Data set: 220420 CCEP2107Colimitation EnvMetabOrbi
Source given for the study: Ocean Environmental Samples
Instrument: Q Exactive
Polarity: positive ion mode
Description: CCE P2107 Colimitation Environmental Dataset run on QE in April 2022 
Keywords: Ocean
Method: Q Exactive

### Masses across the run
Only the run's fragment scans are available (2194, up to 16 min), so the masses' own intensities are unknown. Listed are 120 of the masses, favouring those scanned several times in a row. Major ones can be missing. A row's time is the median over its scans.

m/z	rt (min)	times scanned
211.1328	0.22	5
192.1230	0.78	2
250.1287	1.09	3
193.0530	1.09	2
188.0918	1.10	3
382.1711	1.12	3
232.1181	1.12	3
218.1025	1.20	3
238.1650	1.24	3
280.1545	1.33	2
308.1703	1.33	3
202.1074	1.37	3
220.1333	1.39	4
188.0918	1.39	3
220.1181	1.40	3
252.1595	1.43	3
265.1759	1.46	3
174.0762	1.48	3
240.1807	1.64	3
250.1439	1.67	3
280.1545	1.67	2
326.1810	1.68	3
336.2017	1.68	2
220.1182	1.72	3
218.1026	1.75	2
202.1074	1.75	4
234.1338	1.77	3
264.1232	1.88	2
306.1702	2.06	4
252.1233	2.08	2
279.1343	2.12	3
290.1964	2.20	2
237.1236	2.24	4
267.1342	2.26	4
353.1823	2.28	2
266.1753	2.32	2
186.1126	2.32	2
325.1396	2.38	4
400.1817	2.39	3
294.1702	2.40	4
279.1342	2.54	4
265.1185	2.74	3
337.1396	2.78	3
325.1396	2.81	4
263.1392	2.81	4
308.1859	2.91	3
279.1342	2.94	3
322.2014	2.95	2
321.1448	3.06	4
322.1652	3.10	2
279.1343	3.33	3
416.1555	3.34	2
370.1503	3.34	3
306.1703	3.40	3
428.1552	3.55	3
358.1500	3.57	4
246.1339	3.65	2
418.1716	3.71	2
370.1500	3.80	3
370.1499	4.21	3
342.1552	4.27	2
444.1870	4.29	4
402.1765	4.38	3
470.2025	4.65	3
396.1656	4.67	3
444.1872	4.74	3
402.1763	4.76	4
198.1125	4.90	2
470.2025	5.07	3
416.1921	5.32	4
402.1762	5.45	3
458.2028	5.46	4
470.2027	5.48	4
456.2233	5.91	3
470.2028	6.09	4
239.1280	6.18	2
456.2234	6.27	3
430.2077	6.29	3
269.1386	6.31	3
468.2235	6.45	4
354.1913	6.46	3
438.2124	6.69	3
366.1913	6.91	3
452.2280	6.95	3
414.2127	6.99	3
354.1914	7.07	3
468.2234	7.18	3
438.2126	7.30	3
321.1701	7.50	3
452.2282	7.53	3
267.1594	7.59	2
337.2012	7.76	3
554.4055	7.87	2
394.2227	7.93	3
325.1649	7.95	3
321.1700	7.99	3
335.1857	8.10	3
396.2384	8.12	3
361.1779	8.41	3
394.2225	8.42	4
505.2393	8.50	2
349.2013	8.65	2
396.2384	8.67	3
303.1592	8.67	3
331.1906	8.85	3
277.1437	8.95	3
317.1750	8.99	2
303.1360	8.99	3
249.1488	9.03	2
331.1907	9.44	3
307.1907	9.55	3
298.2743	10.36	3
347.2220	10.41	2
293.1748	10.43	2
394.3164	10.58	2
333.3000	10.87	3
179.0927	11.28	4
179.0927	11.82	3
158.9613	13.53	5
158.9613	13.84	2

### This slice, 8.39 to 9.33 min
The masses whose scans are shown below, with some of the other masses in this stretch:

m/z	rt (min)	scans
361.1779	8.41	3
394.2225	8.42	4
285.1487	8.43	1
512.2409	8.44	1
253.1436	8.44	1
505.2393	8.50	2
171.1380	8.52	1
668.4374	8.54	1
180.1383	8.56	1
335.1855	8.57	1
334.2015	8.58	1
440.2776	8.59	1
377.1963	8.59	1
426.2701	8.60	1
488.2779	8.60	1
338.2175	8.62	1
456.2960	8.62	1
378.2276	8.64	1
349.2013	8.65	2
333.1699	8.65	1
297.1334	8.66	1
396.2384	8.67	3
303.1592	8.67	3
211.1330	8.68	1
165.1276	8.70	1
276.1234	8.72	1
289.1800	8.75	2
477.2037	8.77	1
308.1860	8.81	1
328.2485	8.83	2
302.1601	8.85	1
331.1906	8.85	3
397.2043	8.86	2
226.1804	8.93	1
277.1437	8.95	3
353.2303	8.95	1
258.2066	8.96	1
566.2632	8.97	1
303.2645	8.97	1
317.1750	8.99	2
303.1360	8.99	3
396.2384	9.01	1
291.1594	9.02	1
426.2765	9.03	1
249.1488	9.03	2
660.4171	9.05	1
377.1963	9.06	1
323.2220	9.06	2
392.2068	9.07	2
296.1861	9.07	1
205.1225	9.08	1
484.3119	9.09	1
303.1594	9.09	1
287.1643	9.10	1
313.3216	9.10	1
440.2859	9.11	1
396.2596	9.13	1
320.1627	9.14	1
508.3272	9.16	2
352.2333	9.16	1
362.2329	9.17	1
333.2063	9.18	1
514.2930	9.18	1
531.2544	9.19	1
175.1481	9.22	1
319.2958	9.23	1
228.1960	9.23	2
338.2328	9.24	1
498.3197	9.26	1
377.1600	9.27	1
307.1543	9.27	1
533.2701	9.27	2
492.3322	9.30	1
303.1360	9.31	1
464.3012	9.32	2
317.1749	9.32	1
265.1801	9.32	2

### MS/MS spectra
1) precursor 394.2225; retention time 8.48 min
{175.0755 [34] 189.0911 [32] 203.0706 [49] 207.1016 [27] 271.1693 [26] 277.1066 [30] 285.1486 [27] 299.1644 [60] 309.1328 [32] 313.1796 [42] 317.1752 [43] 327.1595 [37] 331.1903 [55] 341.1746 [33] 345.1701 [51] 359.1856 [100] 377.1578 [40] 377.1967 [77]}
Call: Likely formula C21H28O6 ([M+NH4]+, ion C21H32NO6+). Confidence 0.94.
Peaks: 175.0755 = C11H11O2+; 189.0911 = C12H13O2+; 203.0706 = C12H11O3+; 207.1016 = C12H15O3+; 271.1693 = C18H23O2+; 277.1066 = C15H17O5+; 285.1486 = C18H21O3+; 299.1644 = C19H23O3+; 309.1328 = C16H21O6+ (C5H11N lost); 313.1796 = C20H25O3+; 317.1752 = C19H25O4+ (C2H7NO2 lost); 327.1595 = C20H23O4+; 331.1903 = C20H27O4+ (CH5NO2 lost); 341.1746 = C21H25O4+ (2 H2O + NH3 lost); 345.1701 = C20H25O5+; 359.1856 = C21H27O5+ (H2O + NH3 lost); 377.1967 = C21H29O6+ (NH3 lost)

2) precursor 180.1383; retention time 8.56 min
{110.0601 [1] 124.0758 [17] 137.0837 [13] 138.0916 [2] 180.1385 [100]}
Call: The ion is C11H18NO+. Confidence 1.00.
Peaks: 110.0601 = C6H8NO+ (C5H10 lost); 124.0758 = C7H10NO+ (C4H8 lost); 137.0837 = C8H11NO+•; 138.0916 = C8H12NO+ (C3H6 lost); 180.1385 = C11H18NO+ precursor

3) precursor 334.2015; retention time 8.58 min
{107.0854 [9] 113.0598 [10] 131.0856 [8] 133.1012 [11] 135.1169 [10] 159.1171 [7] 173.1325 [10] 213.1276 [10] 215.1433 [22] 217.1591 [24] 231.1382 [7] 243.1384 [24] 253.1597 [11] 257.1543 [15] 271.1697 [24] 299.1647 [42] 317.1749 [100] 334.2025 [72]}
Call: Likely formula C19H24O4 ([M+NH4]+, ion C19H28NO4+). Confidence 0.91.
Peaks: 107.0854 = C8H11+; 113.0598 = C6H9O2+; 131.0856 = C10H11+; 133.1012 = C10H13+; 135.1169 = C10H15+; 159.1171 = C12H15+; 173.1325 = C13H17+; 213.1276 = C15H17O+; 215.1433 = C15H19O+; 217.1591 = C15H21O+; 231.1382 = C15H19O2+; 243.1384 = C16H19O2+ (C3H9NO2 lost); 253.1597 = C18H21O+; 257.1543 = C17H21O2+ (C2H7NO2 lost); 271.1697 = C18H23O2+ (CH5NO2 lost); 299.1647 = C19H23O3+ (H2O + NH3 lost); 317.1749 = C19H25O4+ (NH3 lost); 334.2025 = C19H28NO4+ precursor

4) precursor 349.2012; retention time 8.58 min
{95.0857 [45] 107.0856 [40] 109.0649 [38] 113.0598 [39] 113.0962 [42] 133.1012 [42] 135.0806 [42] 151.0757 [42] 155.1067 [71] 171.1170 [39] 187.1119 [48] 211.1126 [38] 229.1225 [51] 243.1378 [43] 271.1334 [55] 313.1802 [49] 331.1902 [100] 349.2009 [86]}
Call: The ion is C20H29O5+. Confidence 0.99.
Peaks: 95.0857 = C7H11+; 107.0856 = C8H11+; 109.0649 = C7H9O+; 113.0598 = C6H9O2+; 113.0962 = C7H13O+; 133.1012 = C10H13+; 135.0806 = C9H11O+; 151.0757 = C9H11O2+; 155.1067 = C9H15O2+; 171.1170 = C13H15+; 187.1119 = C13H15O+; 229.1225 = C15H17O2+; 243.1378 = C16H19O2+; 271.1334 = C17H19O3+; 313.1802 = C20H25O3+ (2 H2O lost); 331.1902 = C20H27O4+ (H2O lost); 349.2009 = C20H29O5+ precursor

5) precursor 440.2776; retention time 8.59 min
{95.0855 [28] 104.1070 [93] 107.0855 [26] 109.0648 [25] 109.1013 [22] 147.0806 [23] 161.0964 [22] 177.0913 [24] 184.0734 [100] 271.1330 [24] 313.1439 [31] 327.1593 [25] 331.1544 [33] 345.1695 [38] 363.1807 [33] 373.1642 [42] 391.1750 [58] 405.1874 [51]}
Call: [M+H]+ of LPC 12:0, C20H42NO7P (rule-based lipid annotation).
Peaks: 95.0855 = C7H11+; 104.1070 = C5H14NO+; 107.0855 = C8H11+; 109.0648 = C7H9O+; 109.1013 = C8H13+; 147.0806 = C10H11O+; 161.0964 = C11H13O+; 177.0913 = C11H13O2+; 184.0734 = C5H15NO4P+

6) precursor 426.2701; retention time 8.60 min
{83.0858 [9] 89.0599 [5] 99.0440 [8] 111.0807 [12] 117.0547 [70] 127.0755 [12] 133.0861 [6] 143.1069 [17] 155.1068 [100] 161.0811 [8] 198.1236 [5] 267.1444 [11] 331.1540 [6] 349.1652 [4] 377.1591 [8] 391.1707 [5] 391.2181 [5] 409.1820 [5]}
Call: Likely formula C19H36O9 ([M+NH4]+, ion C19H40NO9+). Confidence 0.95.
Peaks: 83.0858 = C6H11+; 89.0599 = C4H9O2+; 99.0440 = C5H7O2+; 111.0807 = C7H11O+; 117.0547 = C5H9O3+; 127.0755 = C7H11O2+; 133.0861 = C6H13O3+; 143.1069 = C8H15O2+; 155.1068 = C9H15O2+; 161.0811 = C7H13O4+; 267.1444 = C11H23O7+

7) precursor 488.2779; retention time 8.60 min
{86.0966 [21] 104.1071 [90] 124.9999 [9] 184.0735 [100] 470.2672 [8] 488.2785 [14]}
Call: [M+H]+ of LPC 16:4, C24H42NO7P (rule-based lipid annotation).
Peaks: 86.0966 = C5H12N+; 104.1071 = C5H14NO+; 124.9999 = C2H6O4P+; 184.0735 = C5H15NO4P+; 470.2672 = C24H41NO6P+ (H2O lost); 488.2785 = C24H43NO7P+ precursor

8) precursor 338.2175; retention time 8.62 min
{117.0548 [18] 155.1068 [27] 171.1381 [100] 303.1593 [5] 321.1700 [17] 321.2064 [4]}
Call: Likely formula C15H28O7 ([M+NH4]+, ion C15H32NO7+). Confidence 0.95.
Peaks: 117.0548 = C5H9O3+; 155.1068 = C9H15O2+; 171.1381 = C10H19O2+

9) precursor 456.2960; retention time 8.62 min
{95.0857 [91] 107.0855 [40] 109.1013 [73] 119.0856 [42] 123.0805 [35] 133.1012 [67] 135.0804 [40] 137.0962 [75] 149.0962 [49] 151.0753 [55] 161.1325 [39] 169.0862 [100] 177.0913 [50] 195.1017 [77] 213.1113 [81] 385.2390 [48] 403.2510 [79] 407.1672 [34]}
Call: Likely formula C24H38O7 ([M+NH4]+, ion C24H42NO7+). Confidence 0.96.
Peaks: 95.0857 = C7H11+; 107.0855 = C8H11+; 109.1013 = C8H13+; 119.0856 = C9H11+; 123.0805 = C8H11O+; 133.1012 = C10H13+; 135.0804 = C9H11O+; 137.0962 = C9H13O+; 149.0962 = C10H13O+; 151.0753 = C9H11O2+; 161.1325 = C12H17+; 169.0862 = C9H13O3+; 177.0913 = C11H13O2+; 195.1017 = C11H15O3+; 385.2390 = C24H33O4+

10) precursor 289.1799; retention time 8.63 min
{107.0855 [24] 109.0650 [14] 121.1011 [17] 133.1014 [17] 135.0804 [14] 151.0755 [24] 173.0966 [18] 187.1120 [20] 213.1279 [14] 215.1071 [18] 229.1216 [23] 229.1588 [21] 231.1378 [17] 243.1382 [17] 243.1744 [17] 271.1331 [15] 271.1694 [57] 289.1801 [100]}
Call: The ion is C18H25O3+. Confidence 1.00.
Peaks: 107.0855 = C8H11+; 109.0650 = C7H9O+; 121.1011 = C9H13+; 133.1014 = C10H13+; 135.0804 = C9H11O+; 151.0755 = C9H11O2+; 173.0966 = C12H13O+; 187.1120 = C13H15O+; 213.1279 = C15H17O+ (C3H8O2 lost); 215.1071 = C14H15O2+ (C4H10O lost); 229.1216 = C15H17O2+ (C3H8O lost); 229.1588 = C16H21O+ (C2H4O2 lost); 231.1378 = C15H19O2+ (C3H6O lost); 243.1382 = C16H19O2+ (C2H6O lost); 243.1744 = C17H23O+ (CH2O2 lost); 271.1694 = C18H23O2+ (H2O lost); 289.1801 = C18H25O3+ precursor

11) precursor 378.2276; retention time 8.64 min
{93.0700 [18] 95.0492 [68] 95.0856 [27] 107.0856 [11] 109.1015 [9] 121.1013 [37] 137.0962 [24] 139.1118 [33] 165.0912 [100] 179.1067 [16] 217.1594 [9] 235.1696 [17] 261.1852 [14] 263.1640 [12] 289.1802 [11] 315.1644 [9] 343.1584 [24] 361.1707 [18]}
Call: Likely formula C21H28O5 ([M+NH4]+, ion C21H32NO5+). Confidence 0.94.
Peaks: 93.0700 = C7H9+; 95.0492 = C6H7O+; 95.0856 = C7H11+; 107.0856 = C8H11+; 109.1015 = C8H13+; 121.1013 = C9H13+; 137.0962 = C9H13O+; 139.1118 = C9H15O+; 165.0912 = C10H13O2+; 179.1067 = C11H15O2+; 217.1594 = C15H21O+; 235.1696 = C15H23O2+; 261.1852 = C17H25O2+; 263.1640 = C16H23O3+; 289.1802 = C18H25O3+ (C3H7NO2 lost)

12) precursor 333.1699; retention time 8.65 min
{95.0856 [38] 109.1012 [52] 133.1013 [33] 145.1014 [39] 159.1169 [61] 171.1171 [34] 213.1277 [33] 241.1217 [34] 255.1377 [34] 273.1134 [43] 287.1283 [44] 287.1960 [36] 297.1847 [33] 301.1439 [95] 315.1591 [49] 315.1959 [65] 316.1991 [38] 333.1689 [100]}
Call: The ion is C19H25O5+. Confidence 0.99.
Peaks: 95.0856 = C7H11+; 109.1012 = C8H13+; 133.1013 = C10H13+; 145.1014 = C11H13+; 159.1169 = C12H15+; 171.1171 = C13H15+; 213.1277 = C15H17O+; 241.1217 = C16H17O2+ (C3H8O3 lost); 255.1377 = C17H19O2+ (C2H6O3 lost); 273.1134 = C16H17O4+ (C3H8O lost); 287.1283 = C17H19O4+ (C2H6O lost); 301.1439 = C18H21O4+ (CH4O lost); 315.1591 = C19H23O4+ (H2O lost); 333.1689 = C19H25O5+ precursor

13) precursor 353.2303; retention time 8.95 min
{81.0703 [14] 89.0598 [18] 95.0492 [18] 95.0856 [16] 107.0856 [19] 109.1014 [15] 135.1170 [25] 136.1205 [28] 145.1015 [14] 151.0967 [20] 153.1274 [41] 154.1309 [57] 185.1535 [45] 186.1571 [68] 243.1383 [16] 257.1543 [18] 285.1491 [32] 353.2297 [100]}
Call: Likely formula C18H34O5 ([M+Na]+, ion C18H34NaO5+). This ion alone may not settle the call. Confidence 0.88.
Peaks: 81.0703 = C6H9+; 95.0492 = C6H7O+; 95.0856 = C7H11+; 107.0856 = C8H11+; 109.1014 = C8H13+; 135.1170 = C10H15+; 145.1015 = C11H13+; 151.0967 = C6H15O4+; 153.1274 = C10H17O+; 185.1535 = C11H21O2+; 353.2297 = C18H34NaO5+ precursor

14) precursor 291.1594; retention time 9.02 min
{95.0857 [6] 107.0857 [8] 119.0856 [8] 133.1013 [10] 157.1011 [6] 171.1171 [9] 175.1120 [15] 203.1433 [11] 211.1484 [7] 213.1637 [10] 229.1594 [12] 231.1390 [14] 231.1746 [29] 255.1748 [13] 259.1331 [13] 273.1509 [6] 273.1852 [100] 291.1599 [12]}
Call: The ion is C17H23O4+.

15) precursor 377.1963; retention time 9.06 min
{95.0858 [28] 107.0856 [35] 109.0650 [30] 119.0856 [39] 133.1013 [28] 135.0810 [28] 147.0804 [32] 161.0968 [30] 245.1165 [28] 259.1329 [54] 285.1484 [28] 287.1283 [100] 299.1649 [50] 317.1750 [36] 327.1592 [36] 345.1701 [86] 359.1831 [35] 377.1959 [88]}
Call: The ion is C21H29O6+. Confidence 1.00.
Peaks: 95.0858 = C7H11+; 107.0856 = C8H11+; 109.0650 = C7H9O+; 119.0856 = C9H11+; 133.1013 = C10H13+; 135.0810 = C9H11O+; 147.0804 = C10H11O+; 161.0968 = C11H13O+; 245.1165 = C15H17O3+; 259.1329 = C16H19O3+; 285.1484 = C18H21O3+ (C3H8O3 lost); 287.1283 = C17H19O4+ (C4H10O2 lost); 299.1649 = C19H23O3+ (C2H6O3 lost); 317.1750 = C19H25O4+ (C2H4O2 lost); 327.1592 = C20H23O4+; 345.1701 = C20H25O5+ (CH4O lost); 377.1959 = C21H29O6+ precursor

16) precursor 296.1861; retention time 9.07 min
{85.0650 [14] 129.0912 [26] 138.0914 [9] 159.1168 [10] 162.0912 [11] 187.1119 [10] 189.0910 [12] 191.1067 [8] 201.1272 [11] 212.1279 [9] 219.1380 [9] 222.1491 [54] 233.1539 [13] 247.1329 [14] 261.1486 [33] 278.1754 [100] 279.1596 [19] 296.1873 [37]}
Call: The ion is C16H26NO4+. Confidence 1.00.
Peaks: 85.0650 = C5H9O+; 129.0912 = C7H13O2+; 138.0914 = C8H12NO+; 159.1168 = C12H15+; 162.0912 = C10H12NO+; 187.1119 = C13H15O+; 191.1067 = C12H15O2+; 201.1272 = C14H17O+; 212.1279 = C11H18NO3+ (C5H8O lost); 219.1380 = C14H19O2+ (C2H7NO2 lost); 222.1491 = C13H20NO2+ (C3H6O2 lost); 233.1539 = C15H21O2+ (CH5NO2 lost); 247.1329 = C15H19O3+; 261.1486 = C16H21O3+ (H2O + NH3 lost); 278.1754 = C16H24NO3+ (H2O lost); 279.1596 = C16H23O4+ (NH3 lost); 296.1873 = C16H26NO4+ precursor

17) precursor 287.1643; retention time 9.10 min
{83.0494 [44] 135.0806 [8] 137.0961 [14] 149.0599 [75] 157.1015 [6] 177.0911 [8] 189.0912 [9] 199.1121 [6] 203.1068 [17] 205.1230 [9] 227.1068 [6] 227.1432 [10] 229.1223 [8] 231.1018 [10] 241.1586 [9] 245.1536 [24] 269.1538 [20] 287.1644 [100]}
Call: The ion is C18H23O3+. Confidence 1.00.
Peaks: 83.0494 = C5H7O+; 135.0806 = C9H11O+; 137.0961 = C9H13O+; 149.0599 = C9H9O2+; 157.1015 = C12H13+; 177.0911 = C11H13O2+; 189.0912 = C12H13O2+ (C6H10O lost); 199.1121 = C14H15O+ (C4H8O2 lost); 203.1068 = C13H15O2+ (C5H8O lost); 205.1230 = C13H17O2+ (C5H6O lost); 227.1068 = C15H15O2+ (C3H8O lost); 227.1432 = C16H19O+ (C2H4O2 lost); 229.1223 = C15H17O2+ (C3H6O lost); 231.1018 = C14H15O3+ (C4H8 lost); 241.1586 = C17H21O+ (CH2O2 lost); 245.1536 = C16H21O2+ (C2H2O lost); 269.1538 = C18H21O2+ (H2O lost); 287.1644 = C18H23O3+ precursor

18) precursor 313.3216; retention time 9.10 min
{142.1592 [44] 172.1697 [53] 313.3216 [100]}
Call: Likely formula C19H40N2O ([M+H]+, ion C19H41N2O+). Confidence 1.00.
Peaks: 142.1592 = C9H20N+; 172.1697 = C10H22NO+; 313.3216 = C19H41N2O+ precursor
Candidates for C19H40N2O [M+H]+, with the chance of each: CCCCCCCCNCCC(=O)NCCCCCCCC (in silico) 0.10; not listed 0.90

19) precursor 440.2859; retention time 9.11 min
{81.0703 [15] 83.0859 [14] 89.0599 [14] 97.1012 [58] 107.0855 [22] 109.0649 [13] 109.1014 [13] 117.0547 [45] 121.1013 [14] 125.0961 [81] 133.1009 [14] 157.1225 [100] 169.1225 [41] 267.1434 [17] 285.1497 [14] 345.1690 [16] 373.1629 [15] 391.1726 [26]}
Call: Likely formula C20H38O9 ([M+NH4]+, ion C20H42NO9+). Confidence 0.95.
Peaks: 81.0703 = C6H9+; 83.0859 = C6H11+; 89.0599 = C4H9O2+; 97.1012 = C7H13+; 107.0855 = C8H11+; 109.0649 = C7H9O+; 109.1014 = C8H13+; 117.0547 = C5H9O3+; 121.1013 = C9H13+; 125.0961 = C8H13O+; 133.1009 = C10H13+; 157.1225 = C9H17O2+; 169.1225 = C10H17O2+; 267.1434 = C11H23O7+

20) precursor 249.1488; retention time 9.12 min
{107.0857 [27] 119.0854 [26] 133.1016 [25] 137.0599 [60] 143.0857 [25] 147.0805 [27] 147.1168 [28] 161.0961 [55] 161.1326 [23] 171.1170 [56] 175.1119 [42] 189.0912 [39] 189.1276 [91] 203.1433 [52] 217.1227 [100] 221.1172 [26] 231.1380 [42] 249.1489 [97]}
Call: The ion is C15H21O3+. Confidence 1.00.
Peaks: 107.0857 = C8H11+; 119.0854 = C9H11+; 133.1016 = C10H13+; 137.0599 = C8H9O2+; 143.0857 = C11H11+; 147.0805 = C10H11O+; 147.1168 = C11H15+; 161.0961 = C11H13O+ (C4H8O2 lost); 161.1326 = C12H17+ (C3H4O3 lost); 171.1170 = C13H15+ (C2H6O3 lost); 175.1119 = C12H15O+ (C3H6O2 lost); 189.0912 = C12H13O2+ (C3H8O lost); 189.1276 = C13H17O+ (C2H4O2 lost); 203.1433 = C14H19O+ (CH2O2 lost); 217.1227 = C14H17O2+ (CH4O lost); 221.1172 = C13H17O3+ (C2H4 lost); 231.1380 = C15H19O2+ (H2O lost); 249.1489 = C15H21O3+ precursor

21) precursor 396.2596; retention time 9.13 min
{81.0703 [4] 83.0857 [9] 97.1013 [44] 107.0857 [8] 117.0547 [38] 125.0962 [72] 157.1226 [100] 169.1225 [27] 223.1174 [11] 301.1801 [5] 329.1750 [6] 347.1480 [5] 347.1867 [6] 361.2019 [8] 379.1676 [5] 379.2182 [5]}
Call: Likely formula C18H34O8 ([M+NH4]+, ion C18H38NO8+). Confidence 0.98.
Peaks: 81.0703 = C6H9+; 83.0857 = C6H11+; 97.1013 = C7H13+; 107.0857 = C8H11+; 117.0547 = C5H9O3+; 125.0962 = C8H13O+; 157.1226 = C9H17O2+; 169.1225 = C10H17O2+; 223.1174 = C9H19O6+

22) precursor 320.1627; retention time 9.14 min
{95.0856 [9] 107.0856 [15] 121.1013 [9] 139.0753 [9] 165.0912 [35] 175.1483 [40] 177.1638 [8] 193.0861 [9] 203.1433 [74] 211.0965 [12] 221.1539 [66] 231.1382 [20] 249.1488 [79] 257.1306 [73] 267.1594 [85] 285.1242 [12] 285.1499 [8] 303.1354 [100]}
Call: The ion is C15H27ClNO4+. Confidence 0.99.
Peaks: 95.0856 = C7H11+; 107.0856 = C8H11+; 121.1013 = C9H13+; 139.0753 = C8H11O2+; 165.0912 = C10H13O2+; 175.1483 = C13H19+; 177.1638 = C13H21+; 203.1433 = C14H19O+; 221.1539 = C14H21O2+; 257.1306 = C14H22ClO2+ (CH5NO2 lost); 303.1354 = C15H24ClO4+ (NH3 lost)

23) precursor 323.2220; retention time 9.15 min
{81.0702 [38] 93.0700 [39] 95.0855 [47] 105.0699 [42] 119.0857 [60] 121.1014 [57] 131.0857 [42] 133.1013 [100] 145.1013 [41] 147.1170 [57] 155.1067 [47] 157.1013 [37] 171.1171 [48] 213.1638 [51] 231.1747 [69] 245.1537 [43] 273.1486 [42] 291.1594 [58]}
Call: The ion is C19H31O4+. Confidence 0.99.
Peaks: 81.0702 = C6H9+; 93.0700 = C7H9+; 95.0855 = C7H11+; 105.0699 = C8H9+; 119.0857 = C9H11+; 121.1014 = C9H13+; 131.0857 = C10H11+; 133.1013 = C10H13+; 145.1013 = C11H13+; 147.1170 = C11H15+; 155.1067 = C9H15O2+; 157.1013 = C12H13+; 171.1171 = C13H15+; 213.1638 = C16H21+; 231.1747 = C16H23O+ (C3H8O3 lost); 245.1537 = C16H21O2+

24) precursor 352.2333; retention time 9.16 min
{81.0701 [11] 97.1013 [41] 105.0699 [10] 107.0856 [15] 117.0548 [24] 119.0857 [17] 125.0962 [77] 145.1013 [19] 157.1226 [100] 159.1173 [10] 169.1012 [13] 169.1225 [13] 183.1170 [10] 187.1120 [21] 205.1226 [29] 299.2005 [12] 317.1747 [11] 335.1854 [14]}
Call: Likely formula C16H30O7 ([M+NH4]+, ion C16H34NO7+). Confidence 0.95.
Peaks: 81.0701 = C6H9+; 97.1013 = C7H13+; 105.0699 = C8H9+; 107.0856 = C8H11+; 117.0548 = C5H9O3+; 119.0857 = C9H11+; 125.0962 = C8H13O+; 145.1013 = C11H13+; 157.1226 = C9H17O2+; 159.1173 = C12H15+; 169.1012 = C13H13+; 169.1225 = C10H17O2+; 183.1170 = C14H15+; 187.1120 = C13H15O+; 205.1226 = C13H17O2+

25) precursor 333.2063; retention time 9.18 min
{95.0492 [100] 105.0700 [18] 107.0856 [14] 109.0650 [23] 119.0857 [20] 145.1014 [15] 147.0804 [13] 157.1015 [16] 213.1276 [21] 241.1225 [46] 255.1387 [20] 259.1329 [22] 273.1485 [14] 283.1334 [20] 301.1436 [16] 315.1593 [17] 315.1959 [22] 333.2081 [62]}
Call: The ion is C20H29O4+. Confidence 1.00.
Peaks: 95.0492 = C6H7O+; 105.0700 = C8H9+; 107.0856 = C8H11+; 109.0650 = C7H9O+; 119.0857 = C9H11+; 145.1014 = C11H13+; 147.0804 = C10H11O+; 157.1015 = C12H13+; 213.1276 = C15H17O+; 255.1387 = C17H19O2+; 259.1329 = C16H19O3+ (C4H10O lost); 273.1485 = C17H21O3+ (C3H8O lost); 315.1959 = C20H27O3+ (H2O lost); 333.2081 = C20H29O4+ precursor

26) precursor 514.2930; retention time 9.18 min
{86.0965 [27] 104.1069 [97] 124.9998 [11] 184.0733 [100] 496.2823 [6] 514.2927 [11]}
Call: LPC 18:5, C26H44NO7P, [M+H]+; lysophosphatidylcholine by its class-specific fragments.
Peaks: 86.0965 = C5H12N+; 104.1069 = C5H14NO+; 124.9998 = C2H6O4P+; 184.0733 = C5H15NO4P+; 496.2823 = C26H43NO6P+ (H2O lost); 514.2927 = C26H45NO7P+ precursor

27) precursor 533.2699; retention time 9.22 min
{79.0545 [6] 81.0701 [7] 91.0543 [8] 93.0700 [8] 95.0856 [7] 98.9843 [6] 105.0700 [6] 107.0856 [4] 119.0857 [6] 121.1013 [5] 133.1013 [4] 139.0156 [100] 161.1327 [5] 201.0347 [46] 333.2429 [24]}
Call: Tentative formulas, best first: C26H46O7PS+, score 0.10. Small ions: 119.0857 C9H11+, 105.0700 C8H9+, 95.0856 C7H11+, 93.0700 C7H9+, 91.0543 C7H7+, 81.0701 C6H9+, 79.0545 C6H7+.

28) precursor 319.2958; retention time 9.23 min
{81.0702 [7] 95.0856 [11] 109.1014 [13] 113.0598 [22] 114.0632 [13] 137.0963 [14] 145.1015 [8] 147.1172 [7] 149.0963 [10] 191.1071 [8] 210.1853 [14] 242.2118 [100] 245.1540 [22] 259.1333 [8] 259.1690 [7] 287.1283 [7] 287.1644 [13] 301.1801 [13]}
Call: Small ions: 113.0598 C6H9O2+, 109.1014 C8H13+, 95.0856 C7H11+, 81.0702 C6H9+.

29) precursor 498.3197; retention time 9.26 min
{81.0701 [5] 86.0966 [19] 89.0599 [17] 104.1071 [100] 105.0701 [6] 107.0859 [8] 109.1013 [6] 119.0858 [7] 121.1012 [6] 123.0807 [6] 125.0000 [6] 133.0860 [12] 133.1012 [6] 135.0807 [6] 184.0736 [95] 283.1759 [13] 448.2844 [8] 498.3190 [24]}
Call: A weak lead: LPC 15:0;O, C23H48NO8P, [M+H]+. Confidence 0.81.
Peaks: 81.0701 = C6H9+; 86.0966 = C5H12N+; 89.0599 = C4H9O2+; 104.1071 = C5H14NO+; 105.0701 = C8H9+; 107.0859 = C8H11+; 109.1013 = C8H13+; 119.0858 = C9H11+; 121.1012 = C9H13+; 123.0807 = C8H11O+; 125.0000 = C2H6O4P+; 133.0860 = C6H13O3+; 133.1012 = C10H13+; 135.0807 = C9H11O+; 184.0736 = C5H15NO4P+; 498.3190 = C23H49NO8P+ precursor

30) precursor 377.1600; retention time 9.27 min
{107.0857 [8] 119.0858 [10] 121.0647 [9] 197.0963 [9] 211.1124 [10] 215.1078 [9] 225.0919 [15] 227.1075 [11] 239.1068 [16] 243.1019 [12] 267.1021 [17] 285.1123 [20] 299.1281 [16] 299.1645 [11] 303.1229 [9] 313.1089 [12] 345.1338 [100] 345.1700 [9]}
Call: Likely formula C20H24O7 ([M+H]+, ion C20H25O7+). Confidence 0.89.
Peaks: 107.0857 = C8H11+; 119.0858 = C9H11+; 121.0647 = C8H9O+; 197.0963 = C14H13O+; 211.1124 = C15H15O+; 215.1078 = C14H15O2+; 225.0919 = C15H13O2+; 227.1075 = C15H15O2+; 239.1068 = C16H15O2+; 243.1019 = C15H15O3+; 267.1021 = C17H15O3+; 285.1123 = C17H17O4+ (C3H8O3 lost); 299.1281 = C18H19O4+ (C2H6O3 lost); 299.1645 = C19H23O3+ (CH2O4 lost); 303.1229 = C17H19O5+ (C3H6O2 lost); 345.1338 = C19H21O6+ (CH4O lost)

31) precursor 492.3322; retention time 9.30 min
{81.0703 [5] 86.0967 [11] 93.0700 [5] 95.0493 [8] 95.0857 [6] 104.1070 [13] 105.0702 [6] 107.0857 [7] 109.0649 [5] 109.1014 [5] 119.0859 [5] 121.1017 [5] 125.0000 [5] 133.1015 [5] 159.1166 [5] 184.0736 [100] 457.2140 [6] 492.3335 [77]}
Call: Tentative formulas, best first: C28H46NO6+, score 0.89. Under C28H46NO6+: assigned ions: 159.1166 C12H15+, 133.1015 C10H13+, 121.1017 C9H13+, 119.0859 C9H11+, 109.1014 C8H13+, 109.0649 C7H9O+, 107.0857 C8H11+, 105.0702 C8H9+, 104.1070 C5H14NO+, 95.0857 C7H11+, 95.0493 C6H7O+, 93.0700 C7H9+, 86.0967 C5H12N+, 81.0703 C6H9+.

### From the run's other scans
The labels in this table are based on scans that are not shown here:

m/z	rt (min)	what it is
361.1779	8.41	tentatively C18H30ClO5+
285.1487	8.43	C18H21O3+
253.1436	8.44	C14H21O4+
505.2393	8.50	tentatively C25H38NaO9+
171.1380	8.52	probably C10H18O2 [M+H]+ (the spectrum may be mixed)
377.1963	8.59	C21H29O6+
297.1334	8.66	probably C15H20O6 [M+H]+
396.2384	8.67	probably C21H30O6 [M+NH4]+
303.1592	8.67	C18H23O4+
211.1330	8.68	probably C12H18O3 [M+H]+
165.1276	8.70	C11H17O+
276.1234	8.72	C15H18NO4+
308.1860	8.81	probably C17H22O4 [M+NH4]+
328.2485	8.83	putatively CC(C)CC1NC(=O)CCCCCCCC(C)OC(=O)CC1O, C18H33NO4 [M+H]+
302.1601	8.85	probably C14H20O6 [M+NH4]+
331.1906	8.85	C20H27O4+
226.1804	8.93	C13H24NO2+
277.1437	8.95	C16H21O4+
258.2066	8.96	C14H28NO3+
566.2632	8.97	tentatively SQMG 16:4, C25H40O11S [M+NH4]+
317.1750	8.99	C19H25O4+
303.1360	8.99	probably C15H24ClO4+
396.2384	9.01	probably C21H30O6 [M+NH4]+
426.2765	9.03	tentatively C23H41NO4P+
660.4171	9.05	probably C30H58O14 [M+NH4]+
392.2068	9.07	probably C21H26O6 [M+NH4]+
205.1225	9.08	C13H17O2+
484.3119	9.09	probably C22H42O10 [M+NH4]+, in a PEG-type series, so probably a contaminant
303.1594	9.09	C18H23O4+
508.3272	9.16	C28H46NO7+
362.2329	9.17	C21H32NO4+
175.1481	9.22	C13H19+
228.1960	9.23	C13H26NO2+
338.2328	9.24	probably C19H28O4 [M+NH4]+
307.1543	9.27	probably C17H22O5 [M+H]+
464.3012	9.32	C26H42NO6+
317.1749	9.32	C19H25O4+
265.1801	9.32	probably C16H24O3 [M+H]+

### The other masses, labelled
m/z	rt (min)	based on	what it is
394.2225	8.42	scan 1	probably C21H28O6 [M+NH4]+
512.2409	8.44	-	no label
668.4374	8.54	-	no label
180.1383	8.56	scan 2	C11H18NO+
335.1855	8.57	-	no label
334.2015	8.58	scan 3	probably C19H24O4 [M+NH4]+
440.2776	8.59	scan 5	LPC 12:0, C20H42NO7P [M+H]+
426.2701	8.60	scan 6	probably C19H36O9 [M+NH4]+, in a PEG-type series, so probably a contaminant
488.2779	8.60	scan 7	LPC 16:4, C24H42NO7P [M+H]+
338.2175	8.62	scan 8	probably C15H28O7 [M+NH4]+, in a PEG-type series, so probably a contaminant
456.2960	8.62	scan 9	probably C24H38O7 [M+NH4]+
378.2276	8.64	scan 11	probably C21H28O5 [M+NH4]+
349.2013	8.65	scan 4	C20H29O5+
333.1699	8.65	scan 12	C19H25O5+
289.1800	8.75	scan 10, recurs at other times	C18H25O3+ (perhaps background, or a peak's tail)
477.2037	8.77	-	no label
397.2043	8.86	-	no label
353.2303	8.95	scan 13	probably C18H34O5 [M+Na]+
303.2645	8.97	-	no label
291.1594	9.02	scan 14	probably C17H23O4+
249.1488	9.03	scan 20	C15H21O3+
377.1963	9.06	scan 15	C21H29O6+
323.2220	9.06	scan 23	C19H31O4+
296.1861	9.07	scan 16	C16H26NO4+
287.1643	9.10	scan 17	C18H23O3+
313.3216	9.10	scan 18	probably C19H40N2O [M+H]+
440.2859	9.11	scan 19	probably C20H38O9 [M+NH4]+, in a PEG-type series, so probably a contaminant
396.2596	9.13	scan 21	probably C18H34O8 [M+NH4]+, in a PEG-type series, so probably a contaminant
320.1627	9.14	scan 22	C15H27ClNO4+
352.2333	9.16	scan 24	probably C16H30O7 [M+NH4]+, in a PEG-type series, so probably a contaminant
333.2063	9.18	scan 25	C20H29O4+
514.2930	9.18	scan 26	LPC 18:5, C26H44NO7P [M+H]+
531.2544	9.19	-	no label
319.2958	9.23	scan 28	no label
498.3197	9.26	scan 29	tentatively LPC 15:0;O, C23H48NO8P [M+H]+
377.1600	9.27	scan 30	probably C20H24O7 [M+H]+
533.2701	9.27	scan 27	no label
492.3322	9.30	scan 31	no label
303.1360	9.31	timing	probably [M+K]+ of the molecule that gives 265.1801 (C16H24O3)

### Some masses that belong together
- At 9.32 min, 2 masses probably come from one molecule, C16H24O3: 265.1801 [M+H]+ and 303.1360 [M+K]+.